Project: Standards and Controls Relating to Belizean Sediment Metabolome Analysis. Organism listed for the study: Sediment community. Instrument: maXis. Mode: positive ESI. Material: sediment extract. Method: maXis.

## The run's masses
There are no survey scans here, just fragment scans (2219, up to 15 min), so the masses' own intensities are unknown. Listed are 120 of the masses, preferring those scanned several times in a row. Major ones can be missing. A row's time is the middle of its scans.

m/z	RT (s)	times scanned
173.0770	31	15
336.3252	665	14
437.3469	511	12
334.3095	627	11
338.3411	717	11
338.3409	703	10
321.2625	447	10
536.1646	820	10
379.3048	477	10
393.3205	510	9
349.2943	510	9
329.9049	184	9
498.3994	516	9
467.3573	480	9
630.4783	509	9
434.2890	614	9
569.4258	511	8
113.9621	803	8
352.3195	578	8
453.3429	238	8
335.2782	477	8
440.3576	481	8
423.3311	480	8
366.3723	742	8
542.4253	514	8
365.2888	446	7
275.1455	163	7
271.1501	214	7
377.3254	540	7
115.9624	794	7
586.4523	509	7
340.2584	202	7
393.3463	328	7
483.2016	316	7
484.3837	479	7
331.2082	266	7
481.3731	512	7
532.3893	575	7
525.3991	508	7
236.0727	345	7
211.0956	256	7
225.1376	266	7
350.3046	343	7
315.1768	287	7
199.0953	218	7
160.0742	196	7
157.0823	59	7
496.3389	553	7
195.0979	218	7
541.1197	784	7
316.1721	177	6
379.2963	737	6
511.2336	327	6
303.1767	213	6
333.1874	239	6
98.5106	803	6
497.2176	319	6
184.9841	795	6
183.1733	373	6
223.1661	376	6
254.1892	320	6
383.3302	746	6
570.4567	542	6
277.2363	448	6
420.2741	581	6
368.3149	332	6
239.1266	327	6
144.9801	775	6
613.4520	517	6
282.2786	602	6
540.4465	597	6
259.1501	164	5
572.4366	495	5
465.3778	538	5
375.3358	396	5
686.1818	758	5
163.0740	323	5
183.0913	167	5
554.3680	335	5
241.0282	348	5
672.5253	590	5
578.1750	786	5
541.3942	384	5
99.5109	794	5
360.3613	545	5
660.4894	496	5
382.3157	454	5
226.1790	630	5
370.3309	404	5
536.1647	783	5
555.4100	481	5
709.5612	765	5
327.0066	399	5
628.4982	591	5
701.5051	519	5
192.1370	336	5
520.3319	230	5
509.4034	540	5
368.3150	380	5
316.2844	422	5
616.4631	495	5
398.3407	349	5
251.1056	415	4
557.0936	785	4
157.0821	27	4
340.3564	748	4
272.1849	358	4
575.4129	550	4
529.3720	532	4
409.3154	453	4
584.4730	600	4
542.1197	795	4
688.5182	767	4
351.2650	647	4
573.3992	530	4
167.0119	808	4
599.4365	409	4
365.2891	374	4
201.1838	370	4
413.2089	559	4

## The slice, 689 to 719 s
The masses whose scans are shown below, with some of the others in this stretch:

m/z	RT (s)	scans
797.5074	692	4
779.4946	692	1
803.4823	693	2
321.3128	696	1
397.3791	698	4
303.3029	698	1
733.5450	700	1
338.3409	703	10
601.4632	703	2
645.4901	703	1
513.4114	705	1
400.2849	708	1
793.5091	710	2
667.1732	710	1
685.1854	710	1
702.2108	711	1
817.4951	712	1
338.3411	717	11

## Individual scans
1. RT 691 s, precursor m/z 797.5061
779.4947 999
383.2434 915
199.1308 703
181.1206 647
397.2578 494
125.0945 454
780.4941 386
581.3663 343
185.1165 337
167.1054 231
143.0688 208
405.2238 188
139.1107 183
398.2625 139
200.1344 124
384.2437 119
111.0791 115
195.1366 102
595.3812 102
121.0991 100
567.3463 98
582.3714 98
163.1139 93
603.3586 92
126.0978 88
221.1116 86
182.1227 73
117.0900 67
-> Ion formula probably C43H73O13+. (p = 0.61).
Annotated peaks: 111.0791 C7H11O+; 117.0900 C6H13O2+; 125.0945 C8H13O+; 139.1107 C9H15O+; 143.0688 C7H11O3+; 167.1054 C10H15O2+; 181.1206 C11H17O2+; 185.1165 C10H17O3+; 195.1366 C12H19O2+; 199.1308 C11H19O3+; 384.2437 C28H32O+•; 405.2238 C23H33O6+; 567.3463 C31H51O9+; 581.3663 C32H53O9+; 595.3812 C33H55O9+; 780.4941 C43H72O12+•
Structure candidates for C43H72O13 [M+H]+, most likely first: CCC(O)CC1CCC(C(C)C(=O)OC(CC)CC2CCC(C(C)C(=O)OC(C)CC3CCC(C(C)C(=O)OC(CC)CC4CCC(C(C)C(=O)O)O4)O3)O2)O1 0.18; other 0.82

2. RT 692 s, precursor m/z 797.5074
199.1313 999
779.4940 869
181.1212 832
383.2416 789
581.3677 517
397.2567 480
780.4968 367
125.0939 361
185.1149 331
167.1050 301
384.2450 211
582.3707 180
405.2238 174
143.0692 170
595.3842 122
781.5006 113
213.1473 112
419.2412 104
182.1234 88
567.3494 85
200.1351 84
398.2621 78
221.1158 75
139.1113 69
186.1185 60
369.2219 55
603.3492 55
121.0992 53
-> Ion formula probably C43H73O13+. (p = 0.61).
Annotated peaks: 139.1113 C9H15O+; 143.0692 C7H11O3+; 167.1050 C10H15O2+; 181.1212 C11H17O2+; 199.1313 C11H19O3+; 213.1473 C12H21O3+; 221.1158 C13H17O3+; 383.2416 C21H35O6+; 397.2567 C22H37O6+; 405.2238 C23H33O6+; 419.2412 C24H35O6+; 567.3494 C31H51O9+
Structure candidates for C43H72O13 [M+H]+, most likely first: CCC(O)CC1CCC(C(C)C(=O)OC(CC)CC2CCC(C(C)C(=O)OC(C)CC3CCC(C(C)C(=O)OC(CC)CC4CCC(C(C)C(=O)O)O4)O3)O2)O1 0.18; other 0.82

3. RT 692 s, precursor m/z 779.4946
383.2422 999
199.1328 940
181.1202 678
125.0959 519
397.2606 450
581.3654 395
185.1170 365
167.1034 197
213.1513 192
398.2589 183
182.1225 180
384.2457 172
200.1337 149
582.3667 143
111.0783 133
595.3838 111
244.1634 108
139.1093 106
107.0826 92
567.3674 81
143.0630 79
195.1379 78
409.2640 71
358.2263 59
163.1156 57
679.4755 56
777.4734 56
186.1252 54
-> C43H71O12+; most likely C43H70O12 as [M+H]+. No structure assigned.

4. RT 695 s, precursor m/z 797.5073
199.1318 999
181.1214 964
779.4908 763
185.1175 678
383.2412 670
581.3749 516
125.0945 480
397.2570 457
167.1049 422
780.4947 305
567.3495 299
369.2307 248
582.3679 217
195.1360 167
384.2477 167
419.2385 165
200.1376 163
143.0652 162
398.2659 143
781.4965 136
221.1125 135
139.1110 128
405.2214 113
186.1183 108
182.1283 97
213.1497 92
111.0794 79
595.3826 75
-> Ion formula probably C43H73O13+. (p = 0.61).
Annotated peaks: 111.0794 C7H11O+; 125.0945 C8H13O+; 139.1110 C9H15O+; 167.1049 C10H15O2+; 181.1214 C11H17O2+; 195.1360 C12H19O2+; 199.1318 C11H19O3+; 383.2412 C21H35O6+; 384.2477 C21H36O6+•; 397.2570 C22H37O6+; 419.2385 C24H35O6+; 567.3495 C31H51O9+; 779.4908 C43H71O12+ (H2O lost)
Structure candidates for C43H72O13 [M+H]+, most likely first: CCC(O)CC1CCC(C(C)C(=O)OC(CC)CC2CCC(C(C)C(=O)OC(C)CC3CCC(C(C)C(=O)OC(CC)CC4CCC(C(C)C(=O)O)O4)O3)O2)O1 0.18; other 0.82

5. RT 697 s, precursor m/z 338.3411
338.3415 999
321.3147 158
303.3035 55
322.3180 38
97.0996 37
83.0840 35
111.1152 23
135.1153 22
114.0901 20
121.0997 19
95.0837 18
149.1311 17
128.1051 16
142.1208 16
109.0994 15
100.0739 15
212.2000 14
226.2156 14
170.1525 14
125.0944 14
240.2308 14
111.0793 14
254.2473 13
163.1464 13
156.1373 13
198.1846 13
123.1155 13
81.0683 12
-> Mass differences fit H2O + NH3 to 303.3035. Low-mass fragments fit 156.1373 C9H18NO+, 135.1153 C10H15+, 123.1155 C9H15+, 121.0997 C9H13+. No formula scored well. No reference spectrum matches.

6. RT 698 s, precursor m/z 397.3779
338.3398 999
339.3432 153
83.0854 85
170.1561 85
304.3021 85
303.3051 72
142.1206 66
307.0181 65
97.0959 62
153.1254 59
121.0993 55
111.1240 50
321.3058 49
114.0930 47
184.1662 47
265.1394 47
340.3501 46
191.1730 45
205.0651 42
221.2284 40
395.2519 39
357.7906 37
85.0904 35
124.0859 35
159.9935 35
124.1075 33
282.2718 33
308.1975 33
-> Ion formula probably C24H49N2O2+. (p = 0.81).
Annotated peaks: 83.0854 C6H11+; 153.1254 C10H17O+; 338.3398 C22H44NO+ (C2H5NO lost)

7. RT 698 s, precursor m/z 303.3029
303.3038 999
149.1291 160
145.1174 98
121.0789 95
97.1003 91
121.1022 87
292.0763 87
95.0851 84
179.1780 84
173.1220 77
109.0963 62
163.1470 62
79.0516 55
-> The ion is C22H39+. Possibly formed in the source.

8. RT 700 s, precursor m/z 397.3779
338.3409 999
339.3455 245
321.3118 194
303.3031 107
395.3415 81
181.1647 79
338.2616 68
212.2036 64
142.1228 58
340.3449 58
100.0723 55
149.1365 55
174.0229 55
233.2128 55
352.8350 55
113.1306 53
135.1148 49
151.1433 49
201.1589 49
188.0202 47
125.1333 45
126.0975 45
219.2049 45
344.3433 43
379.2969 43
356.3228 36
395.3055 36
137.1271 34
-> C24H49N2O2+; most likely C24H48N2O2 as [M+H]+. No structure assigned.

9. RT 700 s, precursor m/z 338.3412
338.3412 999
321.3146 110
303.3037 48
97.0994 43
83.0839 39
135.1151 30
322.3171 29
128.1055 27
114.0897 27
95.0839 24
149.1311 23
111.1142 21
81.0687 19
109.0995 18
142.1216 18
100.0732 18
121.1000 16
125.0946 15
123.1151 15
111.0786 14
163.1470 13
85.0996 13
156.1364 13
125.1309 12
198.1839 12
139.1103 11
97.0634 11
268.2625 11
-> C22H44NO+; most likely C22H43NO as [M+H]+. No structure assigned. This scan alone may not settle the call. (p = 0.93).
Annotated peaks: 81.0687 C6H9+; 95.0839 C7H11+; 97.0634 C6H9O+; 109.0995 C8H13+; 114.0897 C6H12NO+; 121.1000 C9H13+; 123.1151 C9H15+; 125.0946 C8H13O+; 125.1309 C9H17+; 128.1055 C7H14NO+; 135.1151 C10H15+; 139.1103 C9H15O+ (C13H29N lost); 142.1216 C8H16NO+ (C14H28 lost); 149.1311 C11H17+; 156.1364 C9H18NO+ (C13H26 lost); 163.1470 C12H19+; 198.1839 C12H24NO+ (C10H20 lost); 268.2625 C17H34NO+ (C5H10 lost); 303.3037 C22H39+ (H2O + NH3 lost); 338.3412 precursor

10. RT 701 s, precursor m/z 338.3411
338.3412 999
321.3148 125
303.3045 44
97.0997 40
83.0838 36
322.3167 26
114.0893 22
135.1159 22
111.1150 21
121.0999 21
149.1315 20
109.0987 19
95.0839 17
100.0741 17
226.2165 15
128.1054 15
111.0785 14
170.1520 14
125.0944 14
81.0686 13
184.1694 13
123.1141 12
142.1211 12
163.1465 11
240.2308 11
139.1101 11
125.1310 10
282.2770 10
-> The ion is C22H44NO+. This scan alone may not settle the call.

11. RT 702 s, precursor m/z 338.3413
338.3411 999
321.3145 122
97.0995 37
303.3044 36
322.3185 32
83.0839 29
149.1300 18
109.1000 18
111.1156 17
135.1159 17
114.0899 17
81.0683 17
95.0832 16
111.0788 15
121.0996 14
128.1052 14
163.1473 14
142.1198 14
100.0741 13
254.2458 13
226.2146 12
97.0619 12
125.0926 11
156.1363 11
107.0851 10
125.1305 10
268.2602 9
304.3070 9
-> The ion is C22H44NO+. This scan alone may not settle the call.

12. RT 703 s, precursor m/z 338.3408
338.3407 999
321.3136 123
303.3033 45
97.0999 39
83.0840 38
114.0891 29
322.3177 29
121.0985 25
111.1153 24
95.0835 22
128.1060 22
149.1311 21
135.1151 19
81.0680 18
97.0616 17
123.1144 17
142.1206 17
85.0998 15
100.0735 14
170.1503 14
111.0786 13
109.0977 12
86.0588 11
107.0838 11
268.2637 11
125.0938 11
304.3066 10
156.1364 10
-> Tentatively the lipid FA 22:1 amide (C22H43NO, [M+H]+). This scan alone may not settle the call. (p = 0.65).
Annotated peaks: 83.0840 C6H11+; 85.0998 C6H13+; 86.0588 C4H8NO+; 97.0999 C7H13+; 107.0838 C8H11+; 111.1153 C8H15+; 128.1060 C7H14NO+; 135.1151 C10H15+; 149.1311 C11H17+; 156.1364 C9H18NO+ (C13H26 lost); 303.3033 C22H39+ (H2O + NH3 lost); 321.3136 C22H41O+ (NH3 lost); 338.3407 precursor

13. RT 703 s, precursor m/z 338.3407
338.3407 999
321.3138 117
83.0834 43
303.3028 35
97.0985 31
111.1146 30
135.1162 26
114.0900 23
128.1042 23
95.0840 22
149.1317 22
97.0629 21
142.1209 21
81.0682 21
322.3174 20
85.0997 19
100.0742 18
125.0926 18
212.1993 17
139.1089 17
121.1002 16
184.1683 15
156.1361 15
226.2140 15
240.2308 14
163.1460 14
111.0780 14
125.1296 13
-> C22H44NO+; most likely C22H43NO as [M+H]+. No structure assigned. This scan alone may not settle the call. (p = 0.93).
Annotated peaks: 85.0997 C6H13+; 95.0840 C7H11+; 100.0742 C5H10NO+; 114.0900 C6H12NO+; 121.1002 C9H13+; 135.1162 C10H15+; 142.1209 C8H16NO+ (C14H28 lost); 149.1317 C11H17+; 184.1683 C11H22NO+ (C11H22 lost); 212.1993 C13H26NO+ (C9H18 lost); 226.2140 C14H28NO+ (C8H16 lost); 240.2308 C15H30NO+ (C7H14 lost); 303.3028 C22H39+ (H2O + NH3 lost); 321.3138 C22H41O+ (NH3 lost); 338.3407 precursor

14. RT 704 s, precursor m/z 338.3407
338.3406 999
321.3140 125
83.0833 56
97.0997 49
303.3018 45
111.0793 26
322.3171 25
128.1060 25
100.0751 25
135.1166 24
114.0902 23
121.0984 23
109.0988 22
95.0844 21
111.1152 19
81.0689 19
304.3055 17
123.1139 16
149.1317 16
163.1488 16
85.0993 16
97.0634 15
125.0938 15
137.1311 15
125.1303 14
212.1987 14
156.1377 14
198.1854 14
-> The ion is C22H44NO+. Possibly formed in the source. (p = 1.00).
Annotated peaks: 81.0689 C6H9+; 95.0844 C7H11+; 97.0634 C6H9O+; 97.0997 C7H13+; 100.0751 C5H10NO+; 111.0793 C7H11O+; 111.1152 C8H15+; 114.0902 C6H12NO+; 128.1060 C7H14NO+; 135.1166 C10H15+; 137.1311 C10H17+; 149.1317 C11H17+; 156.1377 C9H18NO+ (C13H26 lost); 212.1987 C13H26NO+ (C9H18 lost); 303.3018 C22H39+ (H2O + NH3 lost); 321.3140 C22H41O+ (NH3 lost); 338.3406 precursor

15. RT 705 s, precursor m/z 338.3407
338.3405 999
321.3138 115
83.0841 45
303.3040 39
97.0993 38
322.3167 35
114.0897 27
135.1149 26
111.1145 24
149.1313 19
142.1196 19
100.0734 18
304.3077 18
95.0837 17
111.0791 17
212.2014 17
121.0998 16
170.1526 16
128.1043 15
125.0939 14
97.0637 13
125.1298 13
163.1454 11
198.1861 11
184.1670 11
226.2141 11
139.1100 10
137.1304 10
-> C22H44NO+; most likely C22H43NO as [M+H]+. No structure assigned. This scan alone may not settle the call. (p = 0.93).
Annotated peaks: 83.0841 C6H11+; 97.0637 C6H9O+; 111.0791 C7H11O+; 114.0897 C6H12NO+; 121.0998 C9H13+; 135.1149 C10H15+; 139.1100 C9H15O+ (C13H29N lost); 149.1313 C11H17+; 170.1526 C10H20NO+ (C12H24 lost); 226.2141 C14H28NO+ (C8H16 lost); 321.3138 C22H41O+ (NH3 lost); 338.3405 precursor

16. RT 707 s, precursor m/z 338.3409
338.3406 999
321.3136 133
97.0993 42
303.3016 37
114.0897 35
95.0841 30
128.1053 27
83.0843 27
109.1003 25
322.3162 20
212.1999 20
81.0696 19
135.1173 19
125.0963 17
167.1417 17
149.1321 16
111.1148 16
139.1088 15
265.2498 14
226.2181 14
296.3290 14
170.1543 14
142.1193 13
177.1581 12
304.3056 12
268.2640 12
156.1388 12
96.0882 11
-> C22H44NO+; most likely C22H43NO as [M+H]+. No structure assigned. (p = 0.96).
Annotated peaks: 81.0696 C6H9+; 83.0843 C6H11+; 95.0841 C7H11+; 109.1003 C8H13+; 114.0897 C6H12NO+; 128.1053 C7H14NO+; 149.1321 C11H17+; 167.1417 C11H19O+ (C11H25N lost); 212.1999 C13H26NO+ (C9H18 lost); 265.2498 C18H33O+ (C4H11N lost); 296.3290 C20H42N+ (C2H2O lost); 303.3016 C22H39+ (H2O + NH3 lost); 321.3136 C22H41O+ (NH3 lost); 338.3406 precursor

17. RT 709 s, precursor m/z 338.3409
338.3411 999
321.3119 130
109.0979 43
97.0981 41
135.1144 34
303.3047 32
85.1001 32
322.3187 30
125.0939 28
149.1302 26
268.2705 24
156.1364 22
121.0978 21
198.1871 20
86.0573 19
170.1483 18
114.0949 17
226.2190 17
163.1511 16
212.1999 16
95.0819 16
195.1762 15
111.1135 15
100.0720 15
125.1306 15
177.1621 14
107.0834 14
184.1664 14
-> The ion is C22H44NO+. This scan alone may not settle the call.

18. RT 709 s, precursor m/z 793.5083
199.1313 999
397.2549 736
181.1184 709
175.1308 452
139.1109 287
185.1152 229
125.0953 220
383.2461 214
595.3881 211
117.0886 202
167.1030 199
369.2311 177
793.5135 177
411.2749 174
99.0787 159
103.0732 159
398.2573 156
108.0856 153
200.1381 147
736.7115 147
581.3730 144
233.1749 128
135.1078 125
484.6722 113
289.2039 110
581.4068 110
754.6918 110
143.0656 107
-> The ion is C44H73O12+.

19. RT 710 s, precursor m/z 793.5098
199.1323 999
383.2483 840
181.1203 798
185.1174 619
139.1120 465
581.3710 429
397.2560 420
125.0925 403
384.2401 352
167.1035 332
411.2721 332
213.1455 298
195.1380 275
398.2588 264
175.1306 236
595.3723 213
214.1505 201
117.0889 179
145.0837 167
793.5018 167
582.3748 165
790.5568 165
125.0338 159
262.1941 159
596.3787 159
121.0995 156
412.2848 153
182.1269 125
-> C44H73O12+; most likely C44H72O12 as [M+H]+. No structure assigned.

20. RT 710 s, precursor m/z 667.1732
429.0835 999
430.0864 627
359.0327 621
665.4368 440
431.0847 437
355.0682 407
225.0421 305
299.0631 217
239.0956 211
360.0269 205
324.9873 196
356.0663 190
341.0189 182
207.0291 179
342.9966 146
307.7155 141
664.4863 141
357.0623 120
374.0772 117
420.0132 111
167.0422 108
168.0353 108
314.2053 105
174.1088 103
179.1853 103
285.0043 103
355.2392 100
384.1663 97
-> Likely siloxane background ion. (p = 0.95)

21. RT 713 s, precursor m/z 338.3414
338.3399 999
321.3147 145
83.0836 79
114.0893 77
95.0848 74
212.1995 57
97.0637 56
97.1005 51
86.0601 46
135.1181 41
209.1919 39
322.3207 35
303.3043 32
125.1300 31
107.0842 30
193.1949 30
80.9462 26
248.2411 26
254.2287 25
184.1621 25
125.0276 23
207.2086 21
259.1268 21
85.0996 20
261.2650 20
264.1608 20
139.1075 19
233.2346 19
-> The ion is C22H44NO+.

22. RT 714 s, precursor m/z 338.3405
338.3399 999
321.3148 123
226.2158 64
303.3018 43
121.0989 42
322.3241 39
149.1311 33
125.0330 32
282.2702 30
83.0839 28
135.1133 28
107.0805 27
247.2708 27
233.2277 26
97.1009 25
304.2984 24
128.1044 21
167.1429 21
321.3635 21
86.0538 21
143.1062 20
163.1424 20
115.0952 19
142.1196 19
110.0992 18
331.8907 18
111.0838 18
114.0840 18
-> The ion is C22H44NO+.

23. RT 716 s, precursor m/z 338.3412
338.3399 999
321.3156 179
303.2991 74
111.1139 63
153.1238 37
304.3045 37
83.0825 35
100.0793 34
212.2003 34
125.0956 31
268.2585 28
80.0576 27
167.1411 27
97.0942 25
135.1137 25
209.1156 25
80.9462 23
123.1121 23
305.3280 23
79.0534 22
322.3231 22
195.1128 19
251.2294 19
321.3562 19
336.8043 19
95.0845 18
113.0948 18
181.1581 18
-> The ion is C22H44NO+.

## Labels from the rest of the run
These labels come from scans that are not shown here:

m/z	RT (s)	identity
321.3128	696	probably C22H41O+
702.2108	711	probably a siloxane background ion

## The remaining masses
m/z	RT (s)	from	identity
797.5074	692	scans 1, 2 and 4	tentatively C43H73O13+
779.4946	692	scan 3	probably C43H70O12 [M+H]+
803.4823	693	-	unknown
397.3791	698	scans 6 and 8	probably C24H48N2O2 [M+H]+
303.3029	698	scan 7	probably C22H39+
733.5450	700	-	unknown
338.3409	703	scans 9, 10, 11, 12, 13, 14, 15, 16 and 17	tentatively FA 22:1 amide, C22H43NO [M+H]+, usually a lab contaminant
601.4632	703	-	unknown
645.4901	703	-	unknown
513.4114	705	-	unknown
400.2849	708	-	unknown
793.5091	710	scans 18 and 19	probably C44H72O12 [M+H]+
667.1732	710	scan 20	probably a siloxane background ion
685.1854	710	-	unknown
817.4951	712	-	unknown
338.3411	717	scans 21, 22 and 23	probably C22H44NO+